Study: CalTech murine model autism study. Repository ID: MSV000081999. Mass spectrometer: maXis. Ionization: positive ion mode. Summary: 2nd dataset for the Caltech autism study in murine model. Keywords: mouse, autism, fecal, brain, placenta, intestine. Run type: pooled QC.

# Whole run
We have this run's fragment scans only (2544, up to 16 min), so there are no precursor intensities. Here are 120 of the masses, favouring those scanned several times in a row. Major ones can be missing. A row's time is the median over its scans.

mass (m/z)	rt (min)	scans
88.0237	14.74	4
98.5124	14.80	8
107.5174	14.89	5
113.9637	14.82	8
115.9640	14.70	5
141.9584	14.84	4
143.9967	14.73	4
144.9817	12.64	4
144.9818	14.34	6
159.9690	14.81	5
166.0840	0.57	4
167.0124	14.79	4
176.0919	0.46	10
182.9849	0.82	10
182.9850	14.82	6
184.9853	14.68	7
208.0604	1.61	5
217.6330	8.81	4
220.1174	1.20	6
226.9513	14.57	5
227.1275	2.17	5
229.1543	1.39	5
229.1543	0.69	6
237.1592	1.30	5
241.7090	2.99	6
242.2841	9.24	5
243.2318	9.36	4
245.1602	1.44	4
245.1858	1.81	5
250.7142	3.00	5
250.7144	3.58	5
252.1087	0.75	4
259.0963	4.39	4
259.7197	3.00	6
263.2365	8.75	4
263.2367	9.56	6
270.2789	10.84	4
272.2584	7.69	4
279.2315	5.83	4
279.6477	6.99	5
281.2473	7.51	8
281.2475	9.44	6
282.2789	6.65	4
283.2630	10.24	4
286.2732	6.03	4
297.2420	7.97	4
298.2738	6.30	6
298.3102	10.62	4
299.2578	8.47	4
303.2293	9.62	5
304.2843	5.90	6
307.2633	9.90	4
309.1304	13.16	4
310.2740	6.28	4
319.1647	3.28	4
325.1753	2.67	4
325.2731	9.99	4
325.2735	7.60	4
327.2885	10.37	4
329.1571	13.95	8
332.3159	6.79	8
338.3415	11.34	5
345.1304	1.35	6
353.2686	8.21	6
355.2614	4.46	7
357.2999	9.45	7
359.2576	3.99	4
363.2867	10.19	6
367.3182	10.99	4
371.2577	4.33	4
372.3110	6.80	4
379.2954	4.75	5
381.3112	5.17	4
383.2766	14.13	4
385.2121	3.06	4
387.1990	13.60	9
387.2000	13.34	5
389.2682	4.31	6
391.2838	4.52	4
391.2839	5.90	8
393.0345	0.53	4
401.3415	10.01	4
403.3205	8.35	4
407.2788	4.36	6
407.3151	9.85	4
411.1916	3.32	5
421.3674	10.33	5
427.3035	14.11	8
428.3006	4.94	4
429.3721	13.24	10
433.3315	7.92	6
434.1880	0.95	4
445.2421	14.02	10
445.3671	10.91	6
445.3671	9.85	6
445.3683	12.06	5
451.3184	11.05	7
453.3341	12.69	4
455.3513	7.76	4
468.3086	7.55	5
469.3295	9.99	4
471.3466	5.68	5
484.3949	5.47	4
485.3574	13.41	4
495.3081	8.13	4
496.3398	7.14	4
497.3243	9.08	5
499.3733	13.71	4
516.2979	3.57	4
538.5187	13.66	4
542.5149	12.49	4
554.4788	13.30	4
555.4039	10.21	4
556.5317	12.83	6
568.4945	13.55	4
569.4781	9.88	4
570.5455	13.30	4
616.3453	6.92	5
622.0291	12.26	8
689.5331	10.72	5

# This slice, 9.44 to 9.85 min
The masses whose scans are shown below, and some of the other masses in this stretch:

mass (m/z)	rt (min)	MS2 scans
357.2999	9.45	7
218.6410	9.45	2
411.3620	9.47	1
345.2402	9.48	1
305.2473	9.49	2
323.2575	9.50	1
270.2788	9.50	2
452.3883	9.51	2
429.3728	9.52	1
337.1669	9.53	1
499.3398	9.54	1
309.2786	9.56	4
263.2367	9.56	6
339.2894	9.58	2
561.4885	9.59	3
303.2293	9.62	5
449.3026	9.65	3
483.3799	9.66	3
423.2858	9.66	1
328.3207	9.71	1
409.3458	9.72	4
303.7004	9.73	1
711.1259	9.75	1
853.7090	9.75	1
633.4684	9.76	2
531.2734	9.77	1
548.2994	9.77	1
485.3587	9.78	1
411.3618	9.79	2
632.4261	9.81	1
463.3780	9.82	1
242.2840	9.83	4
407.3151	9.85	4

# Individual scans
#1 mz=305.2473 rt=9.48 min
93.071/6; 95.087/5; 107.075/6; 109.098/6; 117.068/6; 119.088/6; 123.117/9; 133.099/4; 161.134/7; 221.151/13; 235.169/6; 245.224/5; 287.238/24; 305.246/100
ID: Ion formula C20H33O2+; adduct and structure open.

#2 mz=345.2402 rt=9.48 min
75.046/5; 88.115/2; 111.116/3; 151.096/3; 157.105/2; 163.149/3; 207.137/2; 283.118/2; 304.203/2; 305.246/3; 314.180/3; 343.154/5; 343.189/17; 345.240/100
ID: Best ion formula, uncertain: C20H34NaO3+. Another ion of the same compound would help confirm this.

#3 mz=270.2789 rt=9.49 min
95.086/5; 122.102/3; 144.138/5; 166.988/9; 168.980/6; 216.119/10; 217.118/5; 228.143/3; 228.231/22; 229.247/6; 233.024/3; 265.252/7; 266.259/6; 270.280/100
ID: Ion formula C17H36NO+; adduct and structure open.

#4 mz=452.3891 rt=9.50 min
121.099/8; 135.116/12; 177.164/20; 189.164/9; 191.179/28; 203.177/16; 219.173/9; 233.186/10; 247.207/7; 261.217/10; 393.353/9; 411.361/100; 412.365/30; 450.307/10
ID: Fragments with one fitting formula: 135.116 C10H15+. No formula scored well. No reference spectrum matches.

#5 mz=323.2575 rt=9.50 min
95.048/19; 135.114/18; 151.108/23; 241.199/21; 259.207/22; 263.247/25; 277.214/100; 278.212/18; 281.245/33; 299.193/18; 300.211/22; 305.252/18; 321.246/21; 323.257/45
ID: Best ion formula, uncertain: C20H35O3+. Much of the strong signal is not assigned to this ion.

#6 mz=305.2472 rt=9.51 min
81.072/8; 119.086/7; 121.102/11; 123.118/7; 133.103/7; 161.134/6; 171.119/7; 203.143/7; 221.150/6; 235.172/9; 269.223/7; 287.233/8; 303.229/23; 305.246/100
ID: Ion formula C20H33O2+; adduct and structure open.

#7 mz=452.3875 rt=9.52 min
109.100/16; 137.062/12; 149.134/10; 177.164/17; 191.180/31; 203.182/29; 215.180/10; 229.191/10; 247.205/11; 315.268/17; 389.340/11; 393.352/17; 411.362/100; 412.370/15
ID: Candidate ion formulas, none certain: C31H50NO+, score 0.39. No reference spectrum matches.

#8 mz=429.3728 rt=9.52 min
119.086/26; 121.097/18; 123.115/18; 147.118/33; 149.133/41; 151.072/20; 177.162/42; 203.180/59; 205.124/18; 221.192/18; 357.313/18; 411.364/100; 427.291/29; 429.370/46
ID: Ion formula C29H49O2+; adduct and structure open. This scan alone may not settle the call.

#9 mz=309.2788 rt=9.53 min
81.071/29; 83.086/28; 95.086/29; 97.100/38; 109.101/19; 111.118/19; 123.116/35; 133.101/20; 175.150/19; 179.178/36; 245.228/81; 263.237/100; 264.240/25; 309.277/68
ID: Likely formula C20H36O2 ([M+H]+, ion C20H37O2+).
Assigned peaks: 81.071 C6H9+ | 83.086 C6H11+ | 95.086 C7H11+ | 97.100 C7H13+ | 109.101 C8H13+ | 111.118 C8H15+ | 123.116 C9H15+ | 133.101 C10H13+ | 179.178 C13H23+ | 263.237 C18H31O+ (loss of C2H6O) | 309.277 precursor

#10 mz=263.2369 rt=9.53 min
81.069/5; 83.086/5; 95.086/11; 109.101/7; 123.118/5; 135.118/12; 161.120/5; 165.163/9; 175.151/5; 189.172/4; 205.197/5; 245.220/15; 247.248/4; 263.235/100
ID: Ion formula C18H31O+; adduct and structure open. May be an in-source fragment.

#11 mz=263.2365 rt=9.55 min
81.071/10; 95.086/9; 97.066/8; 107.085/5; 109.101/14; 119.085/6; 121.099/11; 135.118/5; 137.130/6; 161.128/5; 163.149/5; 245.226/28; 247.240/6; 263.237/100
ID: Ion formula C18H31O+; adduct and structure open. This scan alone may not settle the call.
Assigned peaks: 95.086 C7H11+ | 107.085 C8H11+ | 109.101 C8H13+ | 119.085 C9H11+ | 163.149 C12H19+ | 245.226 C18H29+ (loss of H2O) | 263.237 precursor

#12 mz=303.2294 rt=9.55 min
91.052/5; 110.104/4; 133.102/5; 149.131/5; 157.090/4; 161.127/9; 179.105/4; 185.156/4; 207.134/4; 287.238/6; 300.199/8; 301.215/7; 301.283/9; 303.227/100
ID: Ion formula C18H32NaO2+; adduct and structure open. Another ion of the same compound would help confirm this.

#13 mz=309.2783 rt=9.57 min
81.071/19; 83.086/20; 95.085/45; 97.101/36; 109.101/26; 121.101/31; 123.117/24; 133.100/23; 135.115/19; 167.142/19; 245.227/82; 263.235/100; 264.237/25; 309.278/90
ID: Ion formula C20H37O2+; adduct and structure open.

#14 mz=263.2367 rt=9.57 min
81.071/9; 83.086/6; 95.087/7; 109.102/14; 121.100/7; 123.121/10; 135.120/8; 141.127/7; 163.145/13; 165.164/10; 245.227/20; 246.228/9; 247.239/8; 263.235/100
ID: Losses from the precursor: H2O to 245.227. Fragments with one fitting formula: 165.164 C12H21+, 109.102 C8H13+, 83.086 C6H11+, 81.071 C6H9+. No formula scored well. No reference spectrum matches.

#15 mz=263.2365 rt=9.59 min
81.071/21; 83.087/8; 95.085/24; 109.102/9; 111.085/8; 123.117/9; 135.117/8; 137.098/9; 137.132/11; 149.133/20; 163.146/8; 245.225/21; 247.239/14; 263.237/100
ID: Ion formula C18H31O+; adduct and structure open. May be an in-source fragment.

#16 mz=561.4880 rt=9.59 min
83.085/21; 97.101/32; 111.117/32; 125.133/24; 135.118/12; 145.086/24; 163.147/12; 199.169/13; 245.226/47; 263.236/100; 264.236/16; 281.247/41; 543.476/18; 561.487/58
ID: Ion formula C36H65O4+; adduct and structure open.
Assigned peaks: 83.085 C6H11+ | 97.101 C7H13+ | 111.117 C8H15+ | 125.133 C9H17+ | 135.118 C10H15+ | 145.086 C7H13O3+ | 163.147 C12H19+ | 199.169 C12H23O2+ | 245.226 C18H29+ | 263.236 C18H31O+ | 281.247 C18H33O2+ | 543.476 C36H63O3+ (loss of H2O) | 561.487 precursor

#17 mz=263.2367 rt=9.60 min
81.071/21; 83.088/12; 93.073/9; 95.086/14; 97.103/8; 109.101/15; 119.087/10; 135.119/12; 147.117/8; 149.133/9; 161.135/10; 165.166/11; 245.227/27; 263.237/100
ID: Ion formula C18H31O+; adduct and structure open. This scan alone may not settle the call.

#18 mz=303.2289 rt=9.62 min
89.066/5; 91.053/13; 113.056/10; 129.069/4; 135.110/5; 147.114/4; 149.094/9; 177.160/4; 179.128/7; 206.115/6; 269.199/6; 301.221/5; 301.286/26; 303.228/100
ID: Ion formula C18H32NaO2+; adduct and structure open. Another ion of the same compound would help confirm this.

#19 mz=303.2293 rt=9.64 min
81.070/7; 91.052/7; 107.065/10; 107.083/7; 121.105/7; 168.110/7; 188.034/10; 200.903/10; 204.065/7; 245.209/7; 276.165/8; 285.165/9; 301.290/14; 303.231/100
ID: Ion formula C18H32NaO2+; adduct and structure open. Another ion of the same compound would help confirm this.

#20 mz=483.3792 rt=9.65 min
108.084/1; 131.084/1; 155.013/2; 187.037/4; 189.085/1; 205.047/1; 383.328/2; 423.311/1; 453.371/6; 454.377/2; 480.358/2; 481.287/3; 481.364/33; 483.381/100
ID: Best ion formula, uncertain: C30H52NaO3+. This scan alone may not settle the call.

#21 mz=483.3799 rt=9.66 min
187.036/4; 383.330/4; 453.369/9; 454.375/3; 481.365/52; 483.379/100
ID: Best ion formula, uncertain: C30H52NaO3+. This scan alone may not settle the call.

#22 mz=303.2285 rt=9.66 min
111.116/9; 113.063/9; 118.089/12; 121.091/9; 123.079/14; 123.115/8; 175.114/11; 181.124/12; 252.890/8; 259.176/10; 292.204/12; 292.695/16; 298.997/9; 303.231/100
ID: Ion formula C18H32NaO2+; adduct and structure open. Another ion of the same compound would help confirm this.

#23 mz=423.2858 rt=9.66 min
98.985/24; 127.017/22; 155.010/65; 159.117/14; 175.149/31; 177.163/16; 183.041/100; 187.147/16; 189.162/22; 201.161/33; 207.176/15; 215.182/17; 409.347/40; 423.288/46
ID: Best ion formula, uncertain: C21H44O6P+. This scan alone may not settle the call.
Assigned peaks: 98.985 H4O4P+ | 155.010 C3H8O5P+ | 159.117 C12H15+ | 175.149 C13H19+ | 177.163 C13H21+ | 183.041 C5H12O5P+ | 423.288 precursor

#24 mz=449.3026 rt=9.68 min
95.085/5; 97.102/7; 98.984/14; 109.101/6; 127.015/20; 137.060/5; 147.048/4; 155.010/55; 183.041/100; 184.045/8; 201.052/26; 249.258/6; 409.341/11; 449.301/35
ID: Best ion formula, uncertain: C23H46O6P+.
Assigned peaks: 95.085 C7H11+ | 97.102 C7H13+ | 98.984 H4O4P+ | 109.101 C8H13+ | 127.015 C2H8O4P+ | 137.060 C8H9O2+ | 155.010 C3H8O5P+ | 183.041 C5H12O5P+ | 201.052 C5H14O6P+ | 249.258 C18H33+ | 449.301 precursor
Candidates for C23H45O6P [M+H]+, with the chance of each: CCCCCC=CCC=CCCCCCCCCOCC(O)COP(=O)(O)OCC (in silico) 0.10 | CCCCCCCCC=CCCCCCCCC1OCC(COP(=O)(OC)OC)O1 0.05 | something else 0.85

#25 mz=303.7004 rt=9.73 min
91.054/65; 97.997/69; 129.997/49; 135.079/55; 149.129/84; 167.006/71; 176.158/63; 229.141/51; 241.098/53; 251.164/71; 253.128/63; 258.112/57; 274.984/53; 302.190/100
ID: Fragments with one fitting formula: 91.054 C7H7+. Possible markers: 91.054 (benzyl or tropylium). No formula scored well. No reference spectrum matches.

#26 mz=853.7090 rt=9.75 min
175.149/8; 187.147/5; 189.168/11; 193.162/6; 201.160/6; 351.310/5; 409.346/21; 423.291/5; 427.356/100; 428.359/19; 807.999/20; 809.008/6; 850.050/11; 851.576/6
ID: Ion formula C58H93O4+; adduct and structure open.
Assigned peaks: 175.149 C13H19+ | 187.147 C14H19+ | 409.346 C29H45O+ | 427.356 C29H47O2+

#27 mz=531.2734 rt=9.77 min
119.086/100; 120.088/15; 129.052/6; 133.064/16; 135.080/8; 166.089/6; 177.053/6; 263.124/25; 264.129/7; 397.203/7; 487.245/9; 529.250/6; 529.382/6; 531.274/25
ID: Fragments with one fitting formula: 135.080 C9H11O+, 119.086 C9H11+. No formula scored well. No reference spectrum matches.

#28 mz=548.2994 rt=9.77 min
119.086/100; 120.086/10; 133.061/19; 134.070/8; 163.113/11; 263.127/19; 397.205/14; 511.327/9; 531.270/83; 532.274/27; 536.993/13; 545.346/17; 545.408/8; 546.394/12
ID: Fragments with one fitting formula: 119.086 C9H11+. Candidate ion formulas, none certain: C25H46N3O8S+, score 0.25. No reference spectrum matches.

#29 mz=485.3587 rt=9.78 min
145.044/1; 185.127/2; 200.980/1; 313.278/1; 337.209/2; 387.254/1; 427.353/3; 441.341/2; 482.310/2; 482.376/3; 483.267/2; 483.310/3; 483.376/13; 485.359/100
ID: Ion formula C29H50NaO4+; adduct and structure open. Another ion of the same compound would help confirm this.

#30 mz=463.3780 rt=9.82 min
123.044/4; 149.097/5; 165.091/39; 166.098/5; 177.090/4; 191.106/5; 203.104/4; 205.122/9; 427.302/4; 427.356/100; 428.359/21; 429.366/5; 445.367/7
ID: [M+H]+ of C29H50O4; a weak lead is Cc1c(C)c2c(c(C)c1O)CCC(C)(CCCC(C)CCCC(C)(O)CCCC(C)(C)O)O2 or something close to it. Class: Prenol lipids.
Assigned peaks: 165.091 C10H13O2+ | 177.090 C11H13O2+ | 191.106 C12H15O2+ | 205.122 C13H17O2+ | 427.356 C29H47O2+ (loss of 2 H2O) | 445.367 C29H49O3+ (loss of H2O)
Candidates for C29H50O4 [M+H]+, with the chance of each: Cc1c(C)c2c(c(C)c1O)CCC(C)(CCCC(C)CCCC(C)(O)CCCC(C)(C)O)O2 0.37 | CC1=C(C)C(=O)C(CCC(C)(O)CCCC(C)CCCC(C)CCCC(C)(C)O)=C(C)C1=O 0.10 | Cc1c(C)c2c(c(C)c1O)CCC(C)(CCCC(C)CC(O)CC(C)CCCC(C)(C)O)O2 0.09 | Cc1c(C)c2c(c(C)c1O)CC(O)C(C)(CCCC(C)CCCC(C)CCCC(C)CO)O2 (in silico) 0.04 | something else 0.40

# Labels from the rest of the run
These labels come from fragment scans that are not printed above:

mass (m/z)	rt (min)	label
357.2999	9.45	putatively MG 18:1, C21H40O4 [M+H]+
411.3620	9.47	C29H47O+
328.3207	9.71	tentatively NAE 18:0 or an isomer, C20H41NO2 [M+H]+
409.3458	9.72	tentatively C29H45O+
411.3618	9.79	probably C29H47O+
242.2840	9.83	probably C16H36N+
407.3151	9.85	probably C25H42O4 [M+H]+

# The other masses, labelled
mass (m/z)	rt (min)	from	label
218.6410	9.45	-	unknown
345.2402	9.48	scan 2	tentatively C20H34NaO3+
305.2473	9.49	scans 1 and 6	probably C20H33O2+
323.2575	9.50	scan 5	tentatively C20H35O3+ (the spectrum may be mixed)
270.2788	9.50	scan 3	probably C17H36NO+
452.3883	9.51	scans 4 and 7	unknown
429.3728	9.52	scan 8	probably C29H49O2+
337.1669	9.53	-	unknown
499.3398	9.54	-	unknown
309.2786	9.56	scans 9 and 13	probably C20H36O2 [M+H]+
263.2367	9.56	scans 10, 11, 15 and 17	probably C18H31O+
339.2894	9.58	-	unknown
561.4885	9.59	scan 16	C36H65O4+
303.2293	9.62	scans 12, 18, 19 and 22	probably C18H32NaO2+
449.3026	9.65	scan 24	tentatively C23H46O6P+
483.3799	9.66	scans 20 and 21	tentatively C30H52NaO3+
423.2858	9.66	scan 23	tentatively C21H44O6P+
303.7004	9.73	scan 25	unknown
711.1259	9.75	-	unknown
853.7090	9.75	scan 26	C58H93O4+
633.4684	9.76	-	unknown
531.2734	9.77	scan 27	unknown
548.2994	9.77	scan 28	unknown
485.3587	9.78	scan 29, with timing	probably [M+Na]+ of the molecule that gives 463.3780 (C29H50O4)
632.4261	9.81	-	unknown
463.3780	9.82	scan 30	tentatively Cc1c(C)c2c(c(C)c1O)CCC(C)(CCCC(C)CCCC(C)(O)CCCC(C)(C)O)O2 or an isomer, C29H50O4 [M+H]+

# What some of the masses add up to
- At 9.82 min, 2 masses probably come from one molecule, tentatively Cc1c(C)c2c(c(C)c1O)CCC(C)(CCCC(C)CCCC(C)(O)CCCC(C)(C)O)O2 or an isomer (C29H50O4): 463.3780 [M+H]+ and 485.3587 [M+Na]+.